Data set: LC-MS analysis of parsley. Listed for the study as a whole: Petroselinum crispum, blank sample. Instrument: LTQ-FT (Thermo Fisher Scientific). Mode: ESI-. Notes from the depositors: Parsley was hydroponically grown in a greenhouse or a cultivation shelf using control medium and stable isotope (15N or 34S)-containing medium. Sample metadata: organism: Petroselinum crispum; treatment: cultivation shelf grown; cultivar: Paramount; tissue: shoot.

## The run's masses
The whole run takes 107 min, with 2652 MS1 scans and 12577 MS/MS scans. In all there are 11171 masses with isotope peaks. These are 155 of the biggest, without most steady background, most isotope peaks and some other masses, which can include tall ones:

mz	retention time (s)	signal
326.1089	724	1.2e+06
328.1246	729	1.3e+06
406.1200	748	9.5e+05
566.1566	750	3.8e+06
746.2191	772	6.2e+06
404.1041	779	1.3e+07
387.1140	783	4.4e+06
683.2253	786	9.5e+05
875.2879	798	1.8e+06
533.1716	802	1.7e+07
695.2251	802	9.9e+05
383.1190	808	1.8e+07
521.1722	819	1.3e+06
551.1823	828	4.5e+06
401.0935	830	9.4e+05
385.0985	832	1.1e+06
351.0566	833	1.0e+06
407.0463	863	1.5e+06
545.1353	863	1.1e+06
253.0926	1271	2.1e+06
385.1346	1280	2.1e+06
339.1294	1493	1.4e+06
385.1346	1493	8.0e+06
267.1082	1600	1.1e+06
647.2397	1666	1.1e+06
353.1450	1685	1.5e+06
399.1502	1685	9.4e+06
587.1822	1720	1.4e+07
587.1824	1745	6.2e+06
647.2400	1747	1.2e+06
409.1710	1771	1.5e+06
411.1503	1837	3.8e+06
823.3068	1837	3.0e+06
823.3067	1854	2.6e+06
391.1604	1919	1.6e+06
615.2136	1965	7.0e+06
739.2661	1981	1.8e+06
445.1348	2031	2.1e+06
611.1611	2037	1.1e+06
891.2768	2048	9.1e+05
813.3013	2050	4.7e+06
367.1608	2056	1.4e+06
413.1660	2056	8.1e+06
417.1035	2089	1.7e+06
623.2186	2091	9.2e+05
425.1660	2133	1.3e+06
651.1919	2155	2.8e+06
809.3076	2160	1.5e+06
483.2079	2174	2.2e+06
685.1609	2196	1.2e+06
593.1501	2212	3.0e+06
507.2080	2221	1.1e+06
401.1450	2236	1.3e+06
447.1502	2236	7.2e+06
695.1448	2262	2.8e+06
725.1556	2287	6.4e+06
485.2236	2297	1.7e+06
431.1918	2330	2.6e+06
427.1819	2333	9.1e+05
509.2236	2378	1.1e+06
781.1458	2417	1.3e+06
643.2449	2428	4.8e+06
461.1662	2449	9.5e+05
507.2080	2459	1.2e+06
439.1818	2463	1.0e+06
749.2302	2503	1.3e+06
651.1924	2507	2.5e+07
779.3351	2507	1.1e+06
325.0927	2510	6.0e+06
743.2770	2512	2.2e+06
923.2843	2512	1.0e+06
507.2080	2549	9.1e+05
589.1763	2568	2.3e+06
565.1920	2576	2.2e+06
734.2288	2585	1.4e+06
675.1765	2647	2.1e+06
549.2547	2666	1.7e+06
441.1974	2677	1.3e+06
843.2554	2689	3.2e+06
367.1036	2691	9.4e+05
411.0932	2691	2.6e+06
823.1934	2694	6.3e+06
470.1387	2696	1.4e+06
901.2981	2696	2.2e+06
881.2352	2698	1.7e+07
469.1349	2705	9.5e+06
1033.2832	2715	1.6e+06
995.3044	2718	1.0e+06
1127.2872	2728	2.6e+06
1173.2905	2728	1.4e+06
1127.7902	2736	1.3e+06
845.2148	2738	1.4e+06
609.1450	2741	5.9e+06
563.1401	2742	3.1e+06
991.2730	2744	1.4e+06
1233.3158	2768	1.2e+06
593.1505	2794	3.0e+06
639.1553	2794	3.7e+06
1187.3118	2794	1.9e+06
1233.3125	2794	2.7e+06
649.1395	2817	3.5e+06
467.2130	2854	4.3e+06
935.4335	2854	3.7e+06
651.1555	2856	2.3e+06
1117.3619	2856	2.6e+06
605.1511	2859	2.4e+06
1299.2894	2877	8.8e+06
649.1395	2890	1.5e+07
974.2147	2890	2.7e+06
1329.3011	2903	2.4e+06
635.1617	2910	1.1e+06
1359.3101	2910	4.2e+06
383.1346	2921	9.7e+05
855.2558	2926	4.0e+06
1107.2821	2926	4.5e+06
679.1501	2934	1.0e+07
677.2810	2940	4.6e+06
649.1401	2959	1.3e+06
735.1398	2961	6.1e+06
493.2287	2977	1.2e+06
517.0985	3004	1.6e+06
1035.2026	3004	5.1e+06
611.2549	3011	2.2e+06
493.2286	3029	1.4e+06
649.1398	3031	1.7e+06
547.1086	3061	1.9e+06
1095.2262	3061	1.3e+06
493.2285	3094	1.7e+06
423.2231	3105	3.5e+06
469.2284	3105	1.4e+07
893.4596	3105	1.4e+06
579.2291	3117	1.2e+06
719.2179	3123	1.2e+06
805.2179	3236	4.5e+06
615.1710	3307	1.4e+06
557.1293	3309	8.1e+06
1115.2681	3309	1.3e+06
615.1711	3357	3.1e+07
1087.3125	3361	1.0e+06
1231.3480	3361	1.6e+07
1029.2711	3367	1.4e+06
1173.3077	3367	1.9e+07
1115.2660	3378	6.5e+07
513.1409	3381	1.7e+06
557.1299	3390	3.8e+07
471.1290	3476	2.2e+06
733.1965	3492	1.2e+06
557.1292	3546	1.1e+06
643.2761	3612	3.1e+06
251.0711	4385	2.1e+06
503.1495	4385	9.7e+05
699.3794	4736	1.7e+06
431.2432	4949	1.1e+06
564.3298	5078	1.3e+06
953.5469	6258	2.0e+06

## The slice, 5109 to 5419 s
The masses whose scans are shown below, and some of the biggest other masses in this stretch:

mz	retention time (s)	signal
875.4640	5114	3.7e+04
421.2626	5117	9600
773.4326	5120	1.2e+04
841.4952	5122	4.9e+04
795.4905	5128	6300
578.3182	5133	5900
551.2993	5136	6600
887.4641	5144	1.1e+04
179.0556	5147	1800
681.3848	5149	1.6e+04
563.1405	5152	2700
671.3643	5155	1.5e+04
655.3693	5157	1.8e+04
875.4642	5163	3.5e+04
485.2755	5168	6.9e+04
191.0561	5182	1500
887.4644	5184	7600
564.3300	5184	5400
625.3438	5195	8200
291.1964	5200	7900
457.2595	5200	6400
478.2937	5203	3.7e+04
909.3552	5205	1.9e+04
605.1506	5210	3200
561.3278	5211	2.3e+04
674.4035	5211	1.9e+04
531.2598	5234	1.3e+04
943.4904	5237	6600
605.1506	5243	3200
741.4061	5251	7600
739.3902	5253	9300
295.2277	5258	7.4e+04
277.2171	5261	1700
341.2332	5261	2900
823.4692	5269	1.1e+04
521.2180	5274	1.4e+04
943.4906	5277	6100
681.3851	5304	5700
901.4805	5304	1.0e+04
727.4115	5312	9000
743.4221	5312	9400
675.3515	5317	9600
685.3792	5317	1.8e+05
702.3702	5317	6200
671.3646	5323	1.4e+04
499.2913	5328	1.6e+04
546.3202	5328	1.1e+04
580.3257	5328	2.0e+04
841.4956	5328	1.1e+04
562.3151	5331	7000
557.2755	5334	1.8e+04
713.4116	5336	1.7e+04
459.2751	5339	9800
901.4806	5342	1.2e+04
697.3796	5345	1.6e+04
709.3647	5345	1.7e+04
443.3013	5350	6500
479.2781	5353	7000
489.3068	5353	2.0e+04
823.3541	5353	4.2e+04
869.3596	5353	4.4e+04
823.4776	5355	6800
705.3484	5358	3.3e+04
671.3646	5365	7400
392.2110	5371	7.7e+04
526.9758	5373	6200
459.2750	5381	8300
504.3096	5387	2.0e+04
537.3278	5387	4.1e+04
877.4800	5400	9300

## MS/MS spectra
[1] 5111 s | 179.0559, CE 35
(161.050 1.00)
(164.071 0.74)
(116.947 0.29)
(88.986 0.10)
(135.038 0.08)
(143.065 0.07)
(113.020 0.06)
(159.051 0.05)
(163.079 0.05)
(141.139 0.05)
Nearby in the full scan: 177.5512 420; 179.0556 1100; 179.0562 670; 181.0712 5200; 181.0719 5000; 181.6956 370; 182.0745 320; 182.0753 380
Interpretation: C6H11O6-; most likely C6H12O6 as [M-H]-. No structure assigned. Much of the strong signal is not assigned to this ion.

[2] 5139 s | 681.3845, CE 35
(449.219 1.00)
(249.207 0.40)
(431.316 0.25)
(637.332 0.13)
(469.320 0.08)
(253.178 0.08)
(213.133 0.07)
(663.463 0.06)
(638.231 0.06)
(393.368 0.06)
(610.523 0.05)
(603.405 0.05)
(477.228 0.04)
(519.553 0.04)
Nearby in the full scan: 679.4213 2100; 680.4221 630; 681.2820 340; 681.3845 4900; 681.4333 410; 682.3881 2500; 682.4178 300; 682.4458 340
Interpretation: Tentative composition C36H57O12-. Confidence 0.57.
Annotated peaks: 249.207: C13H29O4-; 431.316: C27H43O4-; 449.219: C24H33O8-

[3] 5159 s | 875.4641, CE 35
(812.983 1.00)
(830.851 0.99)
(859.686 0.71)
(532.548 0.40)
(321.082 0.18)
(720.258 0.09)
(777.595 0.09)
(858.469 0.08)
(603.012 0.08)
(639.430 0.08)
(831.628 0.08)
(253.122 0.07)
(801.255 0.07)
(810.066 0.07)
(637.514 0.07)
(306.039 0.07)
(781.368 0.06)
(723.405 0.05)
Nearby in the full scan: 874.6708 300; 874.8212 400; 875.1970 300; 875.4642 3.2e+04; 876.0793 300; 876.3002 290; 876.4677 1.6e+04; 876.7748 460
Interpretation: Tentative composition C43H71O18-. Much of the strong signal is not assigned to this ion.

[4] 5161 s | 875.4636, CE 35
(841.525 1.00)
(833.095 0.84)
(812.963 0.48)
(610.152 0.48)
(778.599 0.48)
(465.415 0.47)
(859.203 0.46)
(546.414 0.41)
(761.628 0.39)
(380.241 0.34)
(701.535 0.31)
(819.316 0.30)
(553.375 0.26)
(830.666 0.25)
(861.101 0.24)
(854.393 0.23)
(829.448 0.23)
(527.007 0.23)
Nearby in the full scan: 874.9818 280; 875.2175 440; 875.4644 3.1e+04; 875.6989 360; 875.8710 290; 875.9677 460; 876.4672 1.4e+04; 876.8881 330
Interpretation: Tentative composition C43H71O18-. Much of the strong signal is not assigned to this ion.

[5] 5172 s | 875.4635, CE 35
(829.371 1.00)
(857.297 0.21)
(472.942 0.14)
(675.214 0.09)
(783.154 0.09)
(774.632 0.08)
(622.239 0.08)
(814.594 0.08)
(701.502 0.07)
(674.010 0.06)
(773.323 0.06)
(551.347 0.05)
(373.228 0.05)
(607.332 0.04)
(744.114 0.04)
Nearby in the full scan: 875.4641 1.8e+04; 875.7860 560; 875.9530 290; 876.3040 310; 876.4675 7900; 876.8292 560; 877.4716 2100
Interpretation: Tentative composition C43H71O18-. Much of the strong signal is not assigned to this ion.

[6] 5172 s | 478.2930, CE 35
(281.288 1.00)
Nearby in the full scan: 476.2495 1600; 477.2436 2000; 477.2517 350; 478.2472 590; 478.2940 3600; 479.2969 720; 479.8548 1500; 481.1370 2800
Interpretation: Tentative composition C23H45NO7P-. A better scan would help confirm this.

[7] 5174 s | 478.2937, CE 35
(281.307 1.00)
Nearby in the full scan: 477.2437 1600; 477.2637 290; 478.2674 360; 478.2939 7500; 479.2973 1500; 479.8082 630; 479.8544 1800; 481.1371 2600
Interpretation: Tentative composition C23H45NO7P-. A better scan would help confirm this.

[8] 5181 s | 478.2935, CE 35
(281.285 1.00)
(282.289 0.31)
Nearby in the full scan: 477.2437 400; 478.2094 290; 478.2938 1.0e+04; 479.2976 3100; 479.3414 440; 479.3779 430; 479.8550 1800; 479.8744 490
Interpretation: Tentatively the lipid LPE 18:1 (C23H46NO7P, [M-H]-). A better scan would help confirm this. Confidence 0.67.
Annotated peaks: 281.285: C19H37O-

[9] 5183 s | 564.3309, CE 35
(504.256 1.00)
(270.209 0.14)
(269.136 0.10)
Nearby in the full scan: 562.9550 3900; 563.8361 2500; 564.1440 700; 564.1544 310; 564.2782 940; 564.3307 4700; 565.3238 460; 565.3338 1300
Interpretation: Tentative composition C27H51NO9P-. Much of the strong signal is not assigned to this ion.

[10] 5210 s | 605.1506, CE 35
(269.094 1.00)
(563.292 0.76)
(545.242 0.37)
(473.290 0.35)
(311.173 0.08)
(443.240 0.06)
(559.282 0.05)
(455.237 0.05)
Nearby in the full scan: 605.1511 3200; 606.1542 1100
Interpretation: Tentative composition C28H29O15-. A better scan would help confirm this. Much of the strong signal is not assigned to this ion.

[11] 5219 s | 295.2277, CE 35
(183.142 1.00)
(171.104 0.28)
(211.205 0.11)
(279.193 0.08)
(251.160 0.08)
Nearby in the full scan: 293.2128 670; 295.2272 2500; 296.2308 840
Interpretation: C18H31O3-; most likely C18H32O3 as [M-H]-. No structure assigned. Much of the strong signal is not assigned to this ion.

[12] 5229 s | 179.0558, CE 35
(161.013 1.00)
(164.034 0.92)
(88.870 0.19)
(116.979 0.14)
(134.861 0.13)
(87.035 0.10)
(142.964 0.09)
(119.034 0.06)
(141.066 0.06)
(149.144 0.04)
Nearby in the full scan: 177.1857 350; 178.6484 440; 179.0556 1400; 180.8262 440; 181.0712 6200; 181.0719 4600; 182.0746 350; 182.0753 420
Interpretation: Tentative composition C6H11O6-. Much of the strong signal is not assigned to this ion.

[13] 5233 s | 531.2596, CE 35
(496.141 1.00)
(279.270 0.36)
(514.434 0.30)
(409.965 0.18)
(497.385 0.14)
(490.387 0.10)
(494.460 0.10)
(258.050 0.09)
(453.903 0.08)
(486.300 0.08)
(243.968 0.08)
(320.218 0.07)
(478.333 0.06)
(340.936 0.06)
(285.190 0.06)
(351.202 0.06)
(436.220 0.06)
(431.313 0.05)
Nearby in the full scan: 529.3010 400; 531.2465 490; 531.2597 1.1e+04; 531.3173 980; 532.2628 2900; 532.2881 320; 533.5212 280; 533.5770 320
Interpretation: Tentative composition C29H39O9-. Much of the strong signal is not assigned to this ion.

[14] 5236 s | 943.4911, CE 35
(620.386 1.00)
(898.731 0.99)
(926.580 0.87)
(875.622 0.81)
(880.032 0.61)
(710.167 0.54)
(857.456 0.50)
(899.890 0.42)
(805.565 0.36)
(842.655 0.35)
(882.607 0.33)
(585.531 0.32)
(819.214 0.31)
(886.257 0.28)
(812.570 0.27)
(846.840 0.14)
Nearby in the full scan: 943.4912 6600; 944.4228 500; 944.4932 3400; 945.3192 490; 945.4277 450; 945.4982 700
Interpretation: Tentative composition C47H75O19-. Much of the strong signal is not assigned to this ion.

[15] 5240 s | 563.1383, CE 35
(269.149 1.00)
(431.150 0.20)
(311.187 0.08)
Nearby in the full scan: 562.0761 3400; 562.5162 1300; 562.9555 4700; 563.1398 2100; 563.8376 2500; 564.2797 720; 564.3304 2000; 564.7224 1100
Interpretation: Tentative composition C26H27O14-. A better scan would help confirm this. Much of the strong signal is not assigned to this ion. The spectrum may be mixed.

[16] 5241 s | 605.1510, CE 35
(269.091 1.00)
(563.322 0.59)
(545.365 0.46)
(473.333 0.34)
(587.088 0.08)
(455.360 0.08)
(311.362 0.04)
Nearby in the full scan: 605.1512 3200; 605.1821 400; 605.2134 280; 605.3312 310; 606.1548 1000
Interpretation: Tentative composition C28H29O15-. A better scan would help confirm this. Much of the strong signal is not assigned to this ion.

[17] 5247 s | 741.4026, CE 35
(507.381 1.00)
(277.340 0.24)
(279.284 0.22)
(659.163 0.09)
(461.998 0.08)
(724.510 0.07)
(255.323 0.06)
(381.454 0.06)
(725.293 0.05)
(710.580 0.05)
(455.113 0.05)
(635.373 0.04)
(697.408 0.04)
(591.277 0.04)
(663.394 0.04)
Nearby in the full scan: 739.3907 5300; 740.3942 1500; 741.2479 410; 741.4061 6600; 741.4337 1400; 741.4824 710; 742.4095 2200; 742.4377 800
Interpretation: Tentative composition C38H61O14-. A better scan would help confirm this.

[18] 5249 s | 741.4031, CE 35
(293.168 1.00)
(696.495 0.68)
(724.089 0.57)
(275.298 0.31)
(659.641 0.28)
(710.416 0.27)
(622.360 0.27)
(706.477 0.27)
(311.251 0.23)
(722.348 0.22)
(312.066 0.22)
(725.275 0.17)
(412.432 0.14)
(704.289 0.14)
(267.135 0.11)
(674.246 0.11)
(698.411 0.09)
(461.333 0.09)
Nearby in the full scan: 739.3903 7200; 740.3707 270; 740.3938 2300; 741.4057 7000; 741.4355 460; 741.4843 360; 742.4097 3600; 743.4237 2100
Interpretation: Tentative composition C38H61O14-. A better scan would help confirm this. Much of the strong signal is not assigned to this ion.

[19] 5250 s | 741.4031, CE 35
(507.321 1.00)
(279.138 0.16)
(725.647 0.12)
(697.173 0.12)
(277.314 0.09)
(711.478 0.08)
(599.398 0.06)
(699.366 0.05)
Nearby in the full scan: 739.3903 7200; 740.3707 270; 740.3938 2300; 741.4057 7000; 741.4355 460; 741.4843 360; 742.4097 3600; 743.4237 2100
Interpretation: Tentative composition C38H61O14-. A better scan would help confirm this.

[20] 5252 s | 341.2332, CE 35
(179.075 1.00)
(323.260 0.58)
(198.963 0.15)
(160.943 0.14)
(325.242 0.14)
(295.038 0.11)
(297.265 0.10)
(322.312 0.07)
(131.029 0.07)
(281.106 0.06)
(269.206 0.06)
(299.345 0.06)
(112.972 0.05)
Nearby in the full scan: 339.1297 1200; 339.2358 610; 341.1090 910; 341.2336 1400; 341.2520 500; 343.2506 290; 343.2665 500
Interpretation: This mass peaks at the same time as that of scan 11, and the two masses fit one molecule, C18H32O3, as [M-H]- there and [M+HCOO]- here. That would make the ion C19H33O5-.

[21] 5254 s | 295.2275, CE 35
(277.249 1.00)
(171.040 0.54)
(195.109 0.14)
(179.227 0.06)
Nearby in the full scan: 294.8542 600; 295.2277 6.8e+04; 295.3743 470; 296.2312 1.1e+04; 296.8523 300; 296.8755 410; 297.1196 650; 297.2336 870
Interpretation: Tentative composition C18H31O3-. Much of the strong signal is not assigned to this ion.

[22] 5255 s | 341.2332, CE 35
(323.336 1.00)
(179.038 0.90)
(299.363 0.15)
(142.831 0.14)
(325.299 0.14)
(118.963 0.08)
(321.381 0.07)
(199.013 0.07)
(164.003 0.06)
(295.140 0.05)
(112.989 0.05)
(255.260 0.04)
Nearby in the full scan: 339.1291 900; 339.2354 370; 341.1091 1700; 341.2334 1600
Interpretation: This mass peaks at the same time as that of scan 11, and together they fit one molecule, C18H32O3, as [M-H]- there and [M+HCOO]- here. That would make the ion C19H33O5-.

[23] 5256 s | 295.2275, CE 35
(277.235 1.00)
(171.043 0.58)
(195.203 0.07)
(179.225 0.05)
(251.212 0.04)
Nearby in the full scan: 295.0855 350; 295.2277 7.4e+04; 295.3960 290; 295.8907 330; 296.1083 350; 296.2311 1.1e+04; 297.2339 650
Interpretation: Tentative composition C18H31O3-. Much of the strong signal is not assigned to this ion.

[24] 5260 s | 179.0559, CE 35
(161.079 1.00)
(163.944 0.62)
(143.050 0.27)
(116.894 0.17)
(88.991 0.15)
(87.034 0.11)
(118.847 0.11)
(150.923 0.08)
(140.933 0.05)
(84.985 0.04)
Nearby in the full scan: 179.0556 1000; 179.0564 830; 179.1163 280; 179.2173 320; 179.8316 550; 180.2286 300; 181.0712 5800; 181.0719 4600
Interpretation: Tentative composition C6H11O6-. Much of the strong signal is not assigned to this ion. The spectrum may be mixed.

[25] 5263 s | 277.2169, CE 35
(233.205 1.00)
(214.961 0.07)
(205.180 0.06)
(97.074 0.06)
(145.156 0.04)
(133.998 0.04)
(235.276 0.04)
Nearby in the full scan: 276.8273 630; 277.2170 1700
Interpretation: Tentative composition C18H29O2-. Another ion of the same compound would help confirm this. Much of the strong signal is not assigned to this ion.

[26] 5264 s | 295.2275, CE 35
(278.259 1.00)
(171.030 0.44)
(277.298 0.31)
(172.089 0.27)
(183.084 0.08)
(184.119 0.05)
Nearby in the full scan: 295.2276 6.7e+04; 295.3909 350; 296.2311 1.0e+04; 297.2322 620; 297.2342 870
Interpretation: Tentative composition C18H31O3-. Much of the strong signal is not assigned to this ion.

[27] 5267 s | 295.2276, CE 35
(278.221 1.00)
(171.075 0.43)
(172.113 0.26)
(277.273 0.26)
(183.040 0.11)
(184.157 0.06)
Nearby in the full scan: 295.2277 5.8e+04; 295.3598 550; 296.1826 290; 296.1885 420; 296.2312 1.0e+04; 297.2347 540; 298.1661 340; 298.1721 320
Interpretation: Tentative composition C18H31O3-. Much of the strong signal is not assigned to this ion.

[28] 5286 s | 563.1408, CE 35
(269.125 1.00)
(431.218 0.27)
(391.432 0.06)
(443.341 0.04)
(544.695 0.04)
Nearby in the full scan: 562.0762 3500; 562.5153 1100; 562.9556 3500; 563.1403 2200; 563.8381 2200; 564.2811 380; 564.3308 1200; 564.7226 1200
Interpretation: Tentative composition C26H27O14-. The spectrum may be mixed.

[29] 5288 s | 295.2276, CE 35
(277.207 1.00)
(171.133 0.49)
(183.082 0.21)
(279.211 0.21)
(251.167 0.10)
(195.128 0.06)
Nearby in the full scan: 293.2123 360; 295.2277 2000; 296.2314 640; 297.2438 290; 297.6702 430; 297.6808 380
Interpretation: Tentative composition C18H31O3-. A better scan would help confirm this. Much of the strong signal is not assigned to this ion.

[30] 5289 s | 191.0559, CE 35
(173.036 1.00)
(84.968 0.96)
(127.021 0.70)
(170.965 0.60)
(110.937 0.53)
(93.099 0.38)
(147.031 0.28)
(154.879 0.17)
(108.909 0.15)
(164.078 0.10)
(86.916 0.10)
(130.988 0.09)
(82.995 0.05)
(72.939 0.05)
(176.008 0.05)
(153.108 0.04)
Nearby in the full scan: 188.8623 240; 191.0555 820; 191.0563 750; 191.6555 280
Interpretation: Tentative composition C7H11O6-. Much of the strong signal is not assigned to this ion. The spectrum may be mixed.

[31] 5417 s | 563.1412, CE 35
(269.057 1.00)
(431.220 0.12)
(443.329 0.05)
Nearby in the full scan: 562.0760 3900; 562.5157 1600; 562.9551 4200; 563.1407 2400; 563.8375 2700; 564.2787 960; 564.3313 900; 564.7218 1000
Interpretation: The ion is C26H27O14-. A better scan would help confirm this. Much of the strong signal is not assigned to this ion. The spectrum may be mixed.

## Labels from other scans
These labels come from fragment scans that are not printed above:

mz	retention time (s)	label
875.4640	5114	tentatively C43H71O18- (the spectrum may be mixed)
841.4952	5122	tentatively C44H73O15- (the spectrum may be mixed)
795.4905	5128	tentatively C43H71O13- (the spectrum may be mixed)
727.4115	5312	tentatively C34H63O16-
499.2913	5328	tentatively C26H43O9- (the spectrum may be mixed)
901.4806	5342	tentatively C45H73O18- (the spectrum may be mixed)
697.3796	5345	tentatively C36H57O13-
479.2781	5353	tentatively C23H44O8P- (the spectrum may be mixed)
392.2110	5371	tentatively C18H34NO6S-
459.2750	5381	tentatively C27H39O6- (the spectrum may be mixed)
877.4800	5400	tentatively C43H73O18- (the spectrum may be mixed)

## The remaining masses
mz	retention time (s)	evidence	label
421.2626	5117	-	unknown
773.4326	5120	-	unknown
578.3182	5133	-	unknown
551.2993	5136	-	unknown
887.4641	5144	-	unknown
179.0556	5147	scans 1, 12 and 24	probably C6H12O6 [M-H]- (the spectrum may be mixed)
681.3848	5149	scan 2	tentatively C36H57O12-
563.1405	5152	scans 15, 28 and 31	tentatively C26H27O14- (the spectrum may be mixed)
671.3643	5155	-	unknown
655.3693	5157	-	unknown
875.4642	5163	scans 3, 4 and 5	tentatively C43H71O18- (the spectrum may be mixed)
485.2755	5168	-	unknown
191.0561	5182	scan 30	tentatively C7H11O6- (the spectrum may be mixed)
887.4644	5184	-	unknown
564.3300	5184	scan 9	tentatively C27H51NO9P- (the spectrum may be mixed)
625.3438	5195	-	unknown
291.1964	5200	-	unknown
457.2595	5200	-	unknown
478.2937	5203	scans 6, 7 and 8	tentatively LPE 18:1, C23H46NO7P [M-H]-
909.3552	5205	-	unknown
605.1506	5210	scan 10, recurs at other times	tentatively C28H29O15- (the spectrum may be mixed) (perhaps background, or a peak's tail)
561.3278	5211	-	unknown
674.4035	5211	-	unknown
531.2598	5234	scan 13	tentatively C29H39O9- (the spectrum may be mixed)
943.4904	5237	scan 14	tentatively C47H75O19- (the spectrum may be mixed)
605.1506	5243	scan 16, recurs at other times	tentatively C28H29O15- (the spectrum may be mixed) (perhaps background, or a peak's tail)
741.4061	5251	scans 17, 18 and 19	tentatively C38H61O14-
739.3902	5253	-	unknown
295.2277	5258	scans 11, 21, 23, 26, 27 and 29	probably C18H32O3 [M-H]- (the spectrum may be mixed)
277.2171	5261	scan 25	tentatively C18H29O2- (the spectrum may be mixed)
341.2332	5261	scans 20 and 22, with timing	probably [M+HCOO]- of the molecule that gives 295.2277 (C18H32O3)
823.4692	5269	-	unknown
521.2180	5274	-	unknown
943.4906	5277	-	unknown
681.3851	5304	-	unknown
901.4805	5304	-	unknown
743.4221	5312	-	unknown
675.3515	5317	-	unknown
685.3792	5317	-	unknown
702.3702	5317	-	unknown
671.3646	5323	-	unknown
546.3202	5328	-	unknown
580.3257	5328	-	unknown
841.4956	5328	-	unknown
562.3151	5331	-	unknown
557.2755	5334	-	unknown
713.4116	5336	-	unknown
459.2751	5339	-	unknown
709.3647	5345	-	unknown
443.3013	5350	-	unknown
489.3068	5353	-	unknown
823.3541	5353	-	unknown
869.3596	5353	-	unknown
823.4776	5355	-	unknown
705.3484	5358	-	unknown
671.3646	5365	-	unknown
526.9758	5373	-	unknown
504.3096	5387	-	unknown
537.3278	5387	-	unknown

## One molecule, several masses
- At 5258 s, 2 masses probably come from one molecule, C18H32O3: 295.2277 [M-H]- and 341.2332 [M+HCOO]-.